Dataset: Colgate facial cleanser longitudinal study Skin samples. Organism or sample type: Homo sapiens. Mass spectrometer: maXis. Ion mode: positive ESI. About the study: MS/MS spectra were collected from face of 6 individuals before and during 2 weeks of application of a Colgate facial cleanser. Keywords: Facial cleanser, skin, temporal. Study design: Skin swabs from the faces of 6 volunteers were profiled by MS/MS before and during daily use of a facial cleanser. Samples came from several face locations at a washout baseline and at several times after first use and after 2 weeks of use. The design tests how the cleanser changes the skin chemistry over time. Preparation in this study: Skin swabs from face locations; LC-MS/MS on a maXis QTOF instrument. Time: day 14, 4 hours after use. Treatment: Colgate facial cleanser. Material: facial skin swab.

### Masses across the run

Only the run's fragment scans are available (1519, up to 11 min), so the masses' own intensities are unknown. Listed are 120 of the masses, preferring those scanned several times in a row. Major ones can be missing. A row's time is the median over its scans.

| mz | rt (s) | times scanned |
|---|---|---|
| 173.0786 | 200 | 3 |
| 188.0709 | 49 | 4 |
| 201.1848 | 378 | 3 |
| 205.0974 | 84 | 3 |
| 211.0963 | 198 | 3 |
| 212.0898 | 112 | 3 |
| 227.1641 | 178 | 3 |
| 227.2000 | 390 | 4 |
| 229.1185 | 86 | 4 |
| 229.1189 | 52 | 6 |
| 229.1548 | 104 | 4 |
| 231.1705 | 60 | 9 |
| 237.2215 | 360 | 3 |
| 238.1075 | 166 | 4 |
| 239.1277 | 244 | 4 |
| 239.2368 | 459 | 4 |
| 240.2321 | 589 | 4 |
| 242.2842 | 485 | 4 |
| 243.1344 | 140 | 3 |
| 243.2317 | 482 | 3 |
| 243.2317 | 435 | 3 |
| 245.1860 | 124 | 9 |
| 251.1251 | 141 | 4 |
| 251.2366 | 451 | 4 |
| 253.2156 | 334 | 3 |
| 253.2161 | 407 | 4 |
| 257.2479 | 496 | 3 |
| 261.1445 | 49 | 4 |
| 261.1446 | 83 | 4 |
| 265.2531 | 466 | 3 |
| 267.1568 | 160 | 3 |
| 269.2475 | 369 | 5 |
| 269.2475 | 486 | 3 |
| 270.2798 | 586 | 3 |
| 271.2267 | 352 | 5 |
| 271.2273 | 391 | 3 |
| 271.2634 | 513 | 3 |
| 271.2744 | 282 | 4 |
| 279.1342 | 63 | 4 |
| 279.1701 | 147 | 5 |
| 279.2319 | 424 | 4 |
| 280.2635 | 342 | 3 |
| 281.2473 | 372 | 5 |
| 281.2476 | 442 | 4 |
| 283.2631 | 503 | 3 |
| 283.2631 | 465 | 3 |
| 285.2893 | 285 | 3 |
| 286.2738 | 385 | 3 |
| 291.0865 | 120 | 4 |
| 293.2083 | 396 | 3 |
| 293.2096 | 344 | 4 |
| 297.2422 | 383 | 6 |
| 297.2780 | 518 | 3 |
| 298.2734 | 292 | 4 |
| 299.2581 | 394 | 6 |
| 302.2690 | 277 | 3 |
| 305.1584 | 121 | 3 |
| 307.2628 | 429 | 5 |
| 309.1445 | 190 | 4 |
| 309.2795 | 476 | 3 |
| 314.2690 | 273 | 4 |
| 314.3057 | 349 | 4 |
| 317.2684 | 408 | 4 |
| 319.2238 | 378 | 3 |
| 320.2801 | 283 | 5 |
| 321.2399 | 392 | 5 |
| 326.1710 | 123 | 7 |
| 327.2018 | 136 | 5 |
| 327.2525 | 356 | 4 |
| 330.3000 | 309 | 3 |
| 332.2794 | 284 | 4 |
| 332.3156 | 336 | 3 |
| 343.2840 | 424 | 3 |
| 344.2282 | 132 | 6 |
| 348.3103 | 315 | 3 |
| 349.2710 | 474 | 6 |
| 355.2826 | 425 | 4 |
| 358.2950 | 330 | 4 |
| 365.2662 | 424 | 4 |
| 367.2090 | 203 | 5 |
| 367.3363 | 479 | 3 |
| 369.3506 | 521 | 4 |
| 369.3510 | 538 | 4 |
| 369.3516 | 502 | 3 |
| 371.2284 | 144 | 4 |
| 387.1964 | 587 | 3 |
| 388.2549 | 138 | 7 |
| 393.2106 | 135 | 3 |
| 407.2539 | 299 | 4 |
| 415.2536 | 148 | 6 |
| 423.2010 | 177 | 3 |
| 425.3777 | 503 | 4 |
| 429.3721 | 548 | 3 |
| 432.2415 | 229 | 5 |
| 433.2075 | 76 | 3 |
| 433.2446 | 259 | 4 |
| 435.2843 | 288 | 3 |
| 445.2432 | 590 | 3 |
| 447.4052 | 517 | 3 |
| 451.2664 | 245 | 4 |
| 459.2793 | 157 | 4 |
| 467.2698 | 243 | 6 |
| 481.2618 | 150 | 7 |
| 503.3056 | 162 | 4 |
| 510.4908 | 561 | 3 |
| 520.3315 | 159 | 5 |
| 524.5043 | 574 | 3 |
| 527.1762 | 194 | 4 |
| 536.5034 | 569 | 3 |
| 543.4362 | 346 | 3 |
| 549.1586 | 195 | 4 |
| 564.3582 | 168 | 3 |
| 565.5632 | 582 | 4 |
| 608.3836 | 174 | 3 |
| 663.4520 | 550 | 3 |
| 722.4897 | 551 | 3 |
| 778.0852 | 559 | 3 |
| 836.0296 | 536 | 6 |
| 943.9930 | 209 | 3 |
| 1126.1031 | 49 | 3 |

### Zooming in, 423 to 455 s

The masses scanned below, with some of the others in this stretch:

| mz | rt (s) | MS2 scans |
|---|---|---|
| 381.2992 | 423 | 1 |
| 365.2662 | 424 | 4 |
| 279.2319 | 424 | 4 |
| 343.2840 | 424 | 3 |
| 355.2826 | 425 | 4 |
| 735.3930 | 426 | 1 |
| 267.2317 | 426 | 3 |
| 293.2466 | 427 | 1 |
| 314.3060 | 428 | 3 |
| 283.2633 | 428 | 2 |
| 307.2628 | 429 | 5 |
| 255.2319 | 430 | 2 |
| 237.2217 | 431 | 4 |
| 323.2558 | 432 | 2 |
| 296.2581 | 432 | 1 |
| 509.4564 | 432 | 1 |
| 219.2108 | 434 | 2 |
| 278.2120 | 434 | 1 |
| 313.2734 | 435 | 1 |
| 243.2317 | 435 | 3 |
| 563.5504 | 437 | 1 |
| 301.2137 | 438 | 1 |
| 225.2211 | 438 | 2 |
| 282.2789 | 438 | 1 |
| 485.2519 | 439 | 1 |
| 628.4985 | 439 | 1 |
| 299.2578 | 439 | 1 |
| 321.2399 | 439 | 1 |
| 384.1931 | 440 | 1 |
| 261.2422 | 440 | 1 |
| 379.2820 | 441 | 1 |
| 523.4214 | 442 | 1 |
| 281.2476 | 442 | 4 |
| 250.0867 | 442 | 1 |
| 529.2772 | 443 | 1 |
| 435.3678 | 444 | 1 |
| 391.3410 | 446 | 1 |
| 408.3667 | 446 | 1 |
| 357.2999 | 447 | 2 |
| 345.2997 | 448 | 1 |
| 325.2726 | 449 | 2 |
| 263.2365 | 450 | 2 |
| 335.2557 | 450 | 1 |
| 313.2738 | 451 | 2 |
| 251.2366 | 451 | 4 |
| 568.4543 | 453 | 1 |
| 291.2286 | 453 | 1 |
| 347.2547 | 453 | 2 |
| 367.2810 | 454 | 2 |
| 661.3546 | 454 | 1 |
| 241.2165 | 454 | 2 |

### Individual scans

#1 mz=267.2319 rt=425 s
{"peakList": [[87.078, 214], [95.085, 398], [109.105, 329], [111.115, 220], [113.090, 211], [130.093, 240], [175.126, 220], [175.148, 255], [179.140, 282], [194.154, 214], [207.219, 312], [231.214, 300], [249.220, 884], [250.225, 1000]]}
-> Composition C17H31O2+; not identified further. Some main peaks are unassigned, so the spectrum may be mixed.

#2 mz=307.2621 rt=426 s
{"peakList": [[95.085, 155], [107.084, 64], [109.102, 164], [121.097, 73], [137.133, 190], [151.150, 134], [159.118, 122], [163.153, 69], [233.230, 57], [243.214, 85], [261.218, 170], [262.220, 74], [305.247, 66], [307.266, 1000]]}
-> Fragments with one fitting formula: 137.133 C10H17+, 95.085 C7H11+.

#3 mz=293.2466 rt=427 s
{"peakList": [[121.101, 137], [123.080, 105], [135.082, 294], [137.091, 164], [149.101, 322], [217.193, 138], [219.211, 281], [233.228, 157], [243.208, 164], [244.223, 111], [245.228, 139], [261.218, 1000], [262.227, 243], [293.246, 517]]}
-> Composition C19H33O2+; not identified further. This scan alone may not settle the call.

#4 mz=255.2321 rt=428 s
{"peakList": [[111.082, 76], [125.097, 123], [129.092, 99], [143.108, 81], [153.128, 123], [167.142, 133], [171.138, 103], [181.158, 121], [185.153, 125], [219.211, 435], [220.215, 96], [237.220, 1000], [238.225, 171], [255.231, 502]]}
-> Composition C16H31O2+; not identified further. (p = 1.00).
Peak assignments:
- 255.231 = C16H31O2+ (precursor)
- 237.220 = C16H29O+
- 219.211 = C16H27+
- 185.153 = C11H21O2+
- 181.158 = C12H21O+
- 171.138 = C10H19O2+
- 167.142 = C11H19O+
- 153.128 = C10H17O+
- 143.108 = C8H15O2+
- 125.097 = C8H13O+

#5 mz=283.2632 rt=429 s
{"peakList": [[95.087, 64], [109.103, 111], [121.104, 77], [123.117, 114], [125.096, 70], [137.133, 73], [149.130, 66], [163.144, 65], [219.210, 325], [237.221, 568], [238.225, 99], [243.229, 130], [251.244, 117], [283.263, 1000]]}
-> A weak lead: FA 16:1 ethyl ester, C18H34O2, [M+H]+. This scan alone may not settle the call. (p = 0.53).
Peak assignments:
- 283.263 = C18H35O2+ (precursor)
- 237.221 = C16H29O+
- 219.210 = C16H27+
- 137.133 = C10H17+
- 125.096 = C8H13O+
- 123.117 = C9H15+
- 95.087 = C7H11+

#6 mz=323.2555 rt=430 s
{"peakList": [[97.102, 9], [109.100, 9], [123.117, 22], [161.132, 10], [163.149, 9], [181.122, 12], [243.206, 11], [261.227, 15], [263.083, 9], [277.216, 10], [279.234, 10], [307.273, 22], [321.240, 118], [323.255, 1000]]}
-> Composition C20H35O3+; not identified further. This scan alone may not settle the call.

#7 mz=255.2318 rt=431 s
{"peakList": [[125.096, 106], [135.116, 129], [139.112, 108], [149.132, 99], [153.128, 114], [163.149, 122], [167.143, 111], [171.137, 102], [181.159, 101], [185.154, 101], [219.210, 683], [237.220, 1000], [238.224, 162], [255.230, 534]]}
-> Tentative: FA 16:1 (C16H30O2, [M+H]+).
Peak assignments:
- 255.230 = C16H31O2+ (precursor)
- 237.220 = C16H29O+
- 219.210 = C16H27+
- 185.154 = C11H21O2+
- 181.159 = C12H21O+
- 171.137 = C10H19O2+
- 167.143 = C11H19O+
- 153.128 = C10H17O+
- 139.112 = C9H15O+
- 135.116 = C10H15+
- 125.096 = C8H13O+

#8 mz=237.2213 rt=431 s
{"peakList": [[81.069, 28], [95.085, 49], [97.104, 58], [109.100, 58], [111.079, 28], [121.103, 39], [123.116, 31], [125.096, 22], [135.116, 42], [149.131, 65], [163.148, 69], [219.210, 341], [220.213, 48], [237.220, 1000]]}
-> Composition C16H29O+; not identified further. (p = 1.00).
Peak assignments:
- 237.220 = C16H29O+ (precursor)
- 219.210 = C16H27+
- 163.148 = C12H19+
- 149.131 = C11H17+
- 135.116 = C10H15+
- 125.096 = C8H13O+
- 123.116 = C9H15+
- 109.100 = C8H13+
- 95.085 = C7H11+
- 81.069 = C6H9+

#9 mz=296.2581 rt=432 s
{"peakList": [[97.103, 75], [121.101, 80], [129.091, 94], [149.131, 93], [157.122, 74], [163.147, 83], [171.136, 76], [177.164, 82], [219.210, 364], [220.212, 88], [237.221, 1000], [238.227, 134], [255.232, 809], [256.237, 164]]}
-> Composition C18H34NO2+; not identified further. Another ion of the same compound would help confirm this. (p = 0.98).
Peak assignments:
- 255.232 = C16H31O2+
- 237.221 = C16H29O+
- 219.210 = C16H27+
- 177.164 = C13H21+
- 163.147 = C12H19+
- 157.122 = C9H17O2+
- 149.131 = C11H17+
- 129.091 = C7H13O2+
- 121.101 = C9H13+

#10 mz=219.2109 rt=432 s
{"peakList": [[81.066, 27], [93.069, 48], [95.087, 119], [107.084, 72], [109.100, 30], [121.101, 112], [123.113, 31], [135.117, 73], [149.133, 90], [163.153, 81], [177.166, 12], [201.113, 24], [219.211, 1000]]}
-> Composition C16H27+; not identified further. (p = 1.00).
Peak assignments:
- 219.211 = C16H27+ (precursor)
- 149.133 = C11H17+
- 135.117 = C10H15+
- 121.101 = C9H13+
- 95.087 = C7H11+
- 93.069 = C7H9+

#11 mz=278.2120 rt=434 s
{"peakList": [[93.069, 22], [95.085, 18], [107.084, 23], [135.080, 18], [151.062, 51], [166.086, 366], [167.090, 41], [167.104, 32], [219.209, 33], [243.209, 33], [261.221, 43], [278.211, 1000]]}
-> [M+H]+ of C17H27NO2; a weak lead is 2-Ethylhexyl 4-(dimethylamino)benzoate, CCCCC(CC)COC(=O)c1ccc(N(C)C)cc1 or something close to it. (p = 0.59).
Peak assignments:
- 278.211 = C17H28NO2+ (precursor)
- 219.209 = C16H27+
- 166.086 = C9H12NO2+
- 135.080 = C9H11O+
- 107.084 = C8H11+
- 95.085 = C7H11+
- 93.069 = C7H9+
Possible structures for C17H27NO2 [M+H]+ (probability):
- 0.43 2-Ethylhexyl 4-(dimethylamino)benzoate, CCCCC(CC)COC(=O)c1ccc(N(C)C)cc1
- 0.15 CCCCCC(CC)NC(Cc1ccccc1)C(=O)O
- 0.10 octyl 4-(dimethylamino)benzoate, CCCCCCCCOC(=O)c1ccc(N(C)C)cc1
- 0.32 other

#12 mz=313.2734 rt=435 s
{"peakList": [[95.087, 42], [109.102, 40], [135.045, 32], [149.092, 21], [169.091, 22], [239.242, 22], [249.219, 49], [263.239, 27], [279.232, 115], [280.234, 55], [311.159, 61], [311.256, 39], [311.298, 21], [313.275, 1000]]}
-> Ion formula probably C19H37O3+.

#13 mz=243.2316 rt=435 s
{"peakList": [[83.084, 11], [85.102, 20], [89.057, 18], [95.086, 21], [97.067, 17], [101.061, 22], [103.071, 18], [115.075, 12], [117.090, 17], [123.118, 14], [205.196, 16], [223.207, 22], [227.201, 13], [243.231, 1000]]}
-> Composition C15H31O2+; not identified further.

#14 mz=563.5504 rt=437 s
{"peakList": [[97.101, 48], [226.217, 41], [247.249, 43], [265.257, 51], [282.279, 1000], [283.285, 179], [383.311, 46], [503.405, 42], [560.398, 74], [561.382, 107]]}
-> Ion formula probably C36H71N2O2+. (p = 0.51).
Peak assignments:
- 282.279 = C18H36NO+
- 226.217 = C14H28NO+
- 97.101 = C7H13+

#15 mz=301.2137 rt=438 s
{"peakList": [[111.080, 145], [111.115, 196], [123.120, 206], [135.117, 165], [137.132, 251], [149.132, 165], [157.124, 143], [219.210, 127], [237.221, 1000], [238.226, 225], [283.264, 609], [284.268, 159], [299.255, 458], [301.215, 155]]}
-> Ion formula probably C20H29O2+. This scan alone may not settle the call. Some main peaks are unassigned, so the spectrum may be mixed.

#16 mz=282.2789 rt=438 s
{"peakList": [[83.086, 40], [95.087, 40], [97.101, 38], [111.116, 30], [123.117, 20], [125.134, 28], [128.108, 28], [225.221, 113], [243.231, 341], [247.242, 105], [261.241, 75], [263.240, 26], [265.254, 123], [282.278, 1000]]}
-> Composition C18H36NO+; not identified further.

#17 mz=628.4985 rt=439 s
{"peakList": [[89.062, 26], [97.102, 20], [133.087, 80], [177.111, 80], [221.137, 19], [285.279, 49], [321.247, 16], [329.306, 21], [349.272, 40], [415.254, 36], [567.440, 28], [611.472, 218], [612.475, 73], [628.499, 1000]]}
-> Ion formula probably C32H70NO10+. (p = 0.62).
Peak assignments:
- 628.499 = C32H70NO10+ (precursor)
- 611.472 = C32H67O10+
- 415.254 = C18H39O10+
- 329.306 = C20H41O3+
- 285.279 = C18H37O2+
- 221.137 = C10H21O5+
- 177.111 = C8H17O4+
- 133.087 = C6H13O3+
- 97.102 = C7H13+
Possible structures for C32H66O10 [M+NH4]+ (probability):
- 0.44 CCCCCCCCCCCCCCOCCOCCOCCOCCOCCOCCOCCOCCOCCO
- 0.56 other

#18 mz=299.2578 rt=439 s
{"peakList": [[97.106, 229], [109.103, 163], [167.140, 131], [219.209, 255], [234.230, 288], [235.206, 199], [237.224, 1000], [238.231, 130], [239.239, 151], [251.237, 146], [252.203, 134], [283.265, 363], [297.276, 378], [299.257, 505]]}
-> Ion formula probably C18H35O3+. Some main peaks are unassigned, so the spectrum may be mixed.

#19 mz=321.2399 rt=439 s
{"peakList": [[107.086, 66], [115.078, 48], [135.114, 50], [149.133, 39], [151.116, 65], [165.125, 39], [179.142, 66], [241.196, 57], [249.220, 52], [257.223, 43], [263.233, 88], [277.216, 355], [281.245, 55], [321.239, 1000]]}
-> Ion formula probably C18H34NaO3+. This scan alone may not settle the call.

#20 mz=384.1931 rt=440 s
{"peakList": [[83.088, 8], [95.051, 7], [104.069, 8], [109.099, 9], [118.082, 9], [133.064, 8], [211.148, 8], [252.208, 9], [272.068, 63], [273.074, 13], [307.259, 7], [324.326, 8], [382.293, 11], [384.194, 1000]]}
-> Composition C24H27NNaO2+; not identified further. Another ion of the same compound would help confirm this.

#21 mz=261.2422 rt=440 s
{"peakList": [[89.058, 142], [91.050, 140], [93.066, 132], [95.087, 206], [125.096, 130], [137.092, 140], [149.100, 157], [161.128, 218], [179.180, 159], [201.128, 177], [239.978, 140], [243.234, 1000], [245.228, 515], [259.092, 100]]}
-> Ion formula probably C15H33O3+. This scan alone may not settle the call.

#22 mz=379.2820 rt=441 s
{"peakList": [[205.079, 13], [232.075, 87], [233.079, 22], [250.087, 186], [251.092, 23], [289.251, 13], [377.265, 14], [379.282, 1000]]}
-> Composition C21H40NaO4+; not identified further. Another ion of the same compound would help confirm this.

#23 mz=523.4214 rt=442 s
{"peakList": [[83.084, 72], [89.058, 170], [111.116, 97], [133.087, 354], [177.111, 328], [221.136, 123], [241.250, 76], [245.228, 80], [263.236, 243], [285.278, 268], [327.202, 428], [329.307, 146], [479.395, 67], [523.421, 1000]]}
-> Ion C28H59O8+, likely [M+H]+ of C28H58O8; structure open. (p = 0.90). Class: Organooxygen compounds.
Peak assignments:
- 523.421 = C28H59O8+ (precursor)
- 479.395 = C26H55O7+
- 329.307 = C20H41O3+
- 327.202 = C14H31O8+
- 285.278 = C18H37O2+
- 263.236 = C18H31O+
- 245.228 = C18H29+
- 241.250 = C16H33O+
- 111.116 = C8H15+
Possible structures for C28H58O8 [M+H]+ (probability):
- 0.45 CCCCCCCCCCCCCCOCCOCCOCCOCCOCCOCCOCCO
- 0.55 other

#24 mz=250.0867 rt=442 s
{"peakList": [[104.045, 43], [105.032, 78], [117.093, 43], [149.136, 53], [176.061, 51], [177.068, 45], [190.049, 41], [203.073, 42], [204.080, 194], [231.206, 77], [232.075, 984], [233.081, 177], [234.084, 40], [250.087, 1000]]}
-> [M+H]+ of C16H11NO2; best candidate, uncertain: 2-Cyano-3,3-diphenylacrylic acid, N#CC(C(=O)O)=C(c1ccccc1)c1ccccc1. (p = 0.65).
Peak assignments:
- 250.087 = C16H12NO2+ (precursor)
- 232.075 = C16H10NO+
- 204.080 = C15H10N+
- 177.068 = C14H9+
Possible structures for C16H11NO2 [M+H]+ (probability):
- 0.65 2-Cyano-3,3-diphenylacrylic acid, N#CC(C(=O)O)=C(c1ccccc1)c1ccccc1
- 0.35 other

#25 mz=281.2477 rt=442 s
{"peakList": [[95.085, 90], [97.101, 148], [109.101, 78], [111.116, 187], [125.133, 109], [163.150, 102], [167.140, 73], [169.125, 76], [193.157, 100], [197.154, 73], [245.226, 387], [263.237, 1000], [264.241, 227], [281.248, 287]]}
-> Composition C18H33O2+; not identified further. (p = 1.00).
Peak assignments:
- 281.248 = C18H33O2+ (precursor)
- 263.237 = C18H31O+
- 245.226 = C18H29+
- 197.154 = C12H21O2+
- 193.157 = C13H21O+
- 125.133 = C9H17+
- 111.116 = C8H15+
- 109.101 = C8H13+
- 97.101 = C7H13+
- 95.085 = C7H11+

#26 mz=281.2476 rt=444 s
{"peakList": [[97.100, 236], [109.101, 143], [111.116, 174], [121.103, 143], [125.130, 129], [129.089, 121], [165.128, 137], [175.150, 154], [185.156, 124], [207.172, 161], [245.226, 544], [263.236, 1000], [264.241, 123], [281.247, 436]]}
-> Ion C18H33O2+, likely [M+H]+ of C18H32O2; structure open. (p = 0.93).
Peak assignments:
- 281.247 = C18H33O2+ (precursor)
- 263.236 = C18H31O+
- 245.226 = C18H29+
- 165.128 = C11H17O+
- 111.116 = C8H15+
- 109.101 = C8H13+
- 97.100 = C7H13+

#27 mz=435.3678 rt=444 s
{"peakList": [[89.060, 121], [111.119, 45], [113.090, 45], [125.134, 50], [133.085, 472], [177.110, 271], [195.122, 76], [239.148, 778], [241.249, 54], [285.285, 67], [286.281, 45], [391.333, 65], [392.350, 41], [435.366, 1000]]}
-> Ion C24H51O6+, likely [M+H]+ of C24H50O6; structure open. This scan alone may not settle the call. (p = 0.79).
Peak assignments:
- 435.366 = C24H51O6+ (precursor)
- 239.148 = C10H23O6+
- 195.122 = C8H19O5+
Possible structures for C24H50O6 [M+H]+ (probability):
- 0.34 CCCCCCCCCCCCCCOCCOCCOCCOCCOCCO
- 0.16 CCCCCCCCOCCOCCOCCOCCOCCOCCCCCC
- 0.06 CCCCCCCOCCOCCOCCOCCOCCOCCCCCCC
- 0.03 CCCCCCCCCCOCCOCCOCCOCCOCCOCCCC
- 0.41 other

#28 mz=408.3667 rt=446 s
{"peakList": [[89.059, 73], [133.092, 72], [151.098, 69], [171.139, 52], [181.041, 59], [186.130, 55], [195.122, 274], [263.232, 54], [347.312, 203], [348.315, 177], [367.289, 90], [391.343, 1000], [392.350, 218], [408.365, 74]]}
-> Ion formula probably C22H50NO5+. Another ion of the same compound would help confirm this. (p = 0.77).
Peak assignments:
- 408.365 = C22H50NO5+ (precursor)
- 391.343 = C22H47O5+
- 195.122 = C8H19O5+
- 171.139 = C10H19O2+

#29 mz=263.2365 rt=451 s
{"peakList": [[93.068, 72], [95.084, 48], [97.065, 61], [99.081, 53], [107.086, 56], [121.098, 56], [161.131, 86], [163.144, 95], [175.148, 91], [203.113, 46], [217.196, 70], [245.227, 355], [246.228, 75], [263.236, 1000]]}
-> Composition C18H31O+; not identified further. (p = 0.99).
Peak assignments:
- 263.236 = C18H31O+ (precursor)
- 245.227 = C18H29+
- 217.196 = C16H25+
- 175.148 = C13H19+
- 161.131 = C12H17+
- 107.086 = C8H11+
- 99.081 = C6H11O+
- 97.065 = C6H9O+
- 95.084 = C7H11+

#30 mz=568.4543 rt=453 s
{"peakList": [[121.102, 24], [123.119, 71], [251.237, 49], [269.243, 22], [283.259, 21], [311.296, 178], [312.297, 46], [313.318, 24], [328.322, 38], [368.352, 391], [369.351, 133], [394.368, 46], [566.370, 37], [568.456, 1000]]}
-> Ion C33H62NO6+, likely [M+H]+ of C33H61NO6; structure open. (p = 0.79).
Peak assignments:
- 568.456 = C33H62NO6+ (precursor)
- 394.368 = C25H48NO2+
- 368.352 = C23H46NO2+
- 328.322 = C20H42NO2+
- 311.296 = C20H39O2+
- 251.237 = C17H31O+
- 121.102 = C9H13+
Possible structures for C33H61NO6 [M+H]+ (probability):
- 0.21 CCCCCCCCCCCCCCCCCC(=O)OCCN1C(C)(C)CC(OC(=O)CCC(=O)O)CC1(C)C (in silico)
- 0.79 other

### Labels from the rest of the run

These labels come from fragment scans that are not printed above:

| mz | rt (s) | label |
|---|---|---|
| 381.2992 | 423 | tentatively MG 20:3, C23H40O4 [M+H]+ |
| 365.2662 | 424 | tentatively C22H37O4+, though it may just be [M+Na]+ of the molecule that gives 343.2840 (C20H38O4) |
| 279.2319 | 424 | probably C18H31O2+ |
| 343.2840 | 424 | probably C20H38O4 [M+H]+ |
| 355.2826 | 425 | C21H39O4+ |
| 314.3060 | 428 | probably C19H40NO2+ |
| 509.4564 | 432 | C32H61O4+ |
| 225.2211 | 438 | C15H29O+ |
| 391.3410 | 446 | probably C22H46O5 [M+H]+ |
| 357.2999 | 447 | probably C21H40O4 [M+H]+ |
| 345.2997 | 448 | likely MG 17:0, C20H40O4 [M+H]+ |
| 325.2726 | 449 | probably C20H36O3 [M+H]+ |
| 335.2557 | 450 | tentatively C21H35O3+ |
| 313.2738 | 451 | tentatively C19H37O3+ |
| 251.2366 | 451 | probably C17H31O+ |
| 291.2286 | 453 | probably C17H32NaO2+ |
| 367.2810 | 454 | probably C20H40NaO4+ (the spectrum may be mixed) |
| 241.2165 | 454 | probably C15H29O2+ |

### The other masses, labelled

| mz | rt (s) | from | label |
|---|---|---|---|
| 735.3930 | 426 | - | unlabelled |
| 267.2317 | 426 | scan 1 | probably C17H31O2+ (the spectrum may be mixed) |
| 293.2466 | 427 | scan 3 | probably C19H33O2+ |
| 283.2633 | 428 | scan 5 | tentatively FA 16:1 ethyl ester, C18H34O2 [M+H]+ |
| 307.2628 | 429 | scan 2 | unlabelled |
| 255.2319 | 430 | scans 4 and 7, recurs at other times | tentatively FA 16:1 or an isomer, C16H30O2 [M+H]+ (perhaps background, or a peak's tail) |
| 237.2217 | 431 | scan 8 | C16H29O+ |
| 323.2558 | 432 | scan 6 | probably C20H35O3+ |
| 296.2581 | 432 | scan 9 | probably C18H34NO2+ |
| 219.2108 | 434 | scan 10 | C16H27+ |
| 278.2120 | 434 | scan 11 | tentatively 2-Ethylhexyl 4-(dimethylamino)benzoate or an isomer, C17H27NO2 [M+H]+ |
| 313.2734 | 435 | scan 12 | tentatively C19H37O3+ |
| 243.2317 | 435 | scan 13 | probably C15H31O2+ |
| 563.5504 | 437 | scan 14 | tentatively C36H71N2O2+ |
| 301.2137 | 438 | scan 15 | tentatively C20H29O2+ (the spectrum may be mixed) |
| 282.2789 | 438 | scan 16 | probably C18H36NO+ |
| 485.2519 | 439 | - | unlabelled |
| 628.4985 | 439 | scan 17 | tentatively C32H70NO10+ |
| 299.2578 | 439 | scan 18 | tentatively C18H35O3+ (the spectrum may be mixed) |
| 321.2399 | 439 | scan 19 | tentatively C18H34NaO3+ |
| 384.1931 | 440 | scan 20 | probably C24H27NNaO2+ |
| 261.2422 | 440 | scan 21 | tentatively C15H33O3+ |
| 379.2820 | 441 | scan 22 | probably C21H40NaO4+ |
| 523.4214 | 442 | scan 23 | probably C28H58O8 [M+H]+ |
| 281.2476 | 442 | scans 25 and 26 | probably C18H32O2 [M+H]+ |
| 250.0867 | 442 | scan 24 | tentatively 2-Cyano-3,3-diphenylacrylic acid, C16H11NO2 [M+H]+ |
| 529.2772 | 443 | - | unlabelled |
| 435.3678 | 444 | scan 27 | probably C24H50O6 [M+H]+ |
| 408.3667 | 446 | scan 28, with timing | probably [M+NH4]+ of the molecule that gives 391.3410 (C22H46O5) |
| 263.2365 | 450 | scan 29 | C18H31O+ |
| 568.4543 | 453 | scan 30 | probably C33H61NO6 [M+H]+ |
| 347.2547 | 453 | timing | probably [M+Na]+ of the molecule that gives 325.2726 (C20H36O3) |
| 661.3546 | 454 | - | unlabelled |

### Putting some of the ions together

- At 446 s, 2 masses probably come from one molecule, C22H46O5: 391.3410 [M+H]+ and 408.3667 [M+NH4]+.
- At 449 s, 2 masses probably come from one molecule, C20H36O3: 325.2726 [M+H]+ and 347.2547 [M+Na]+.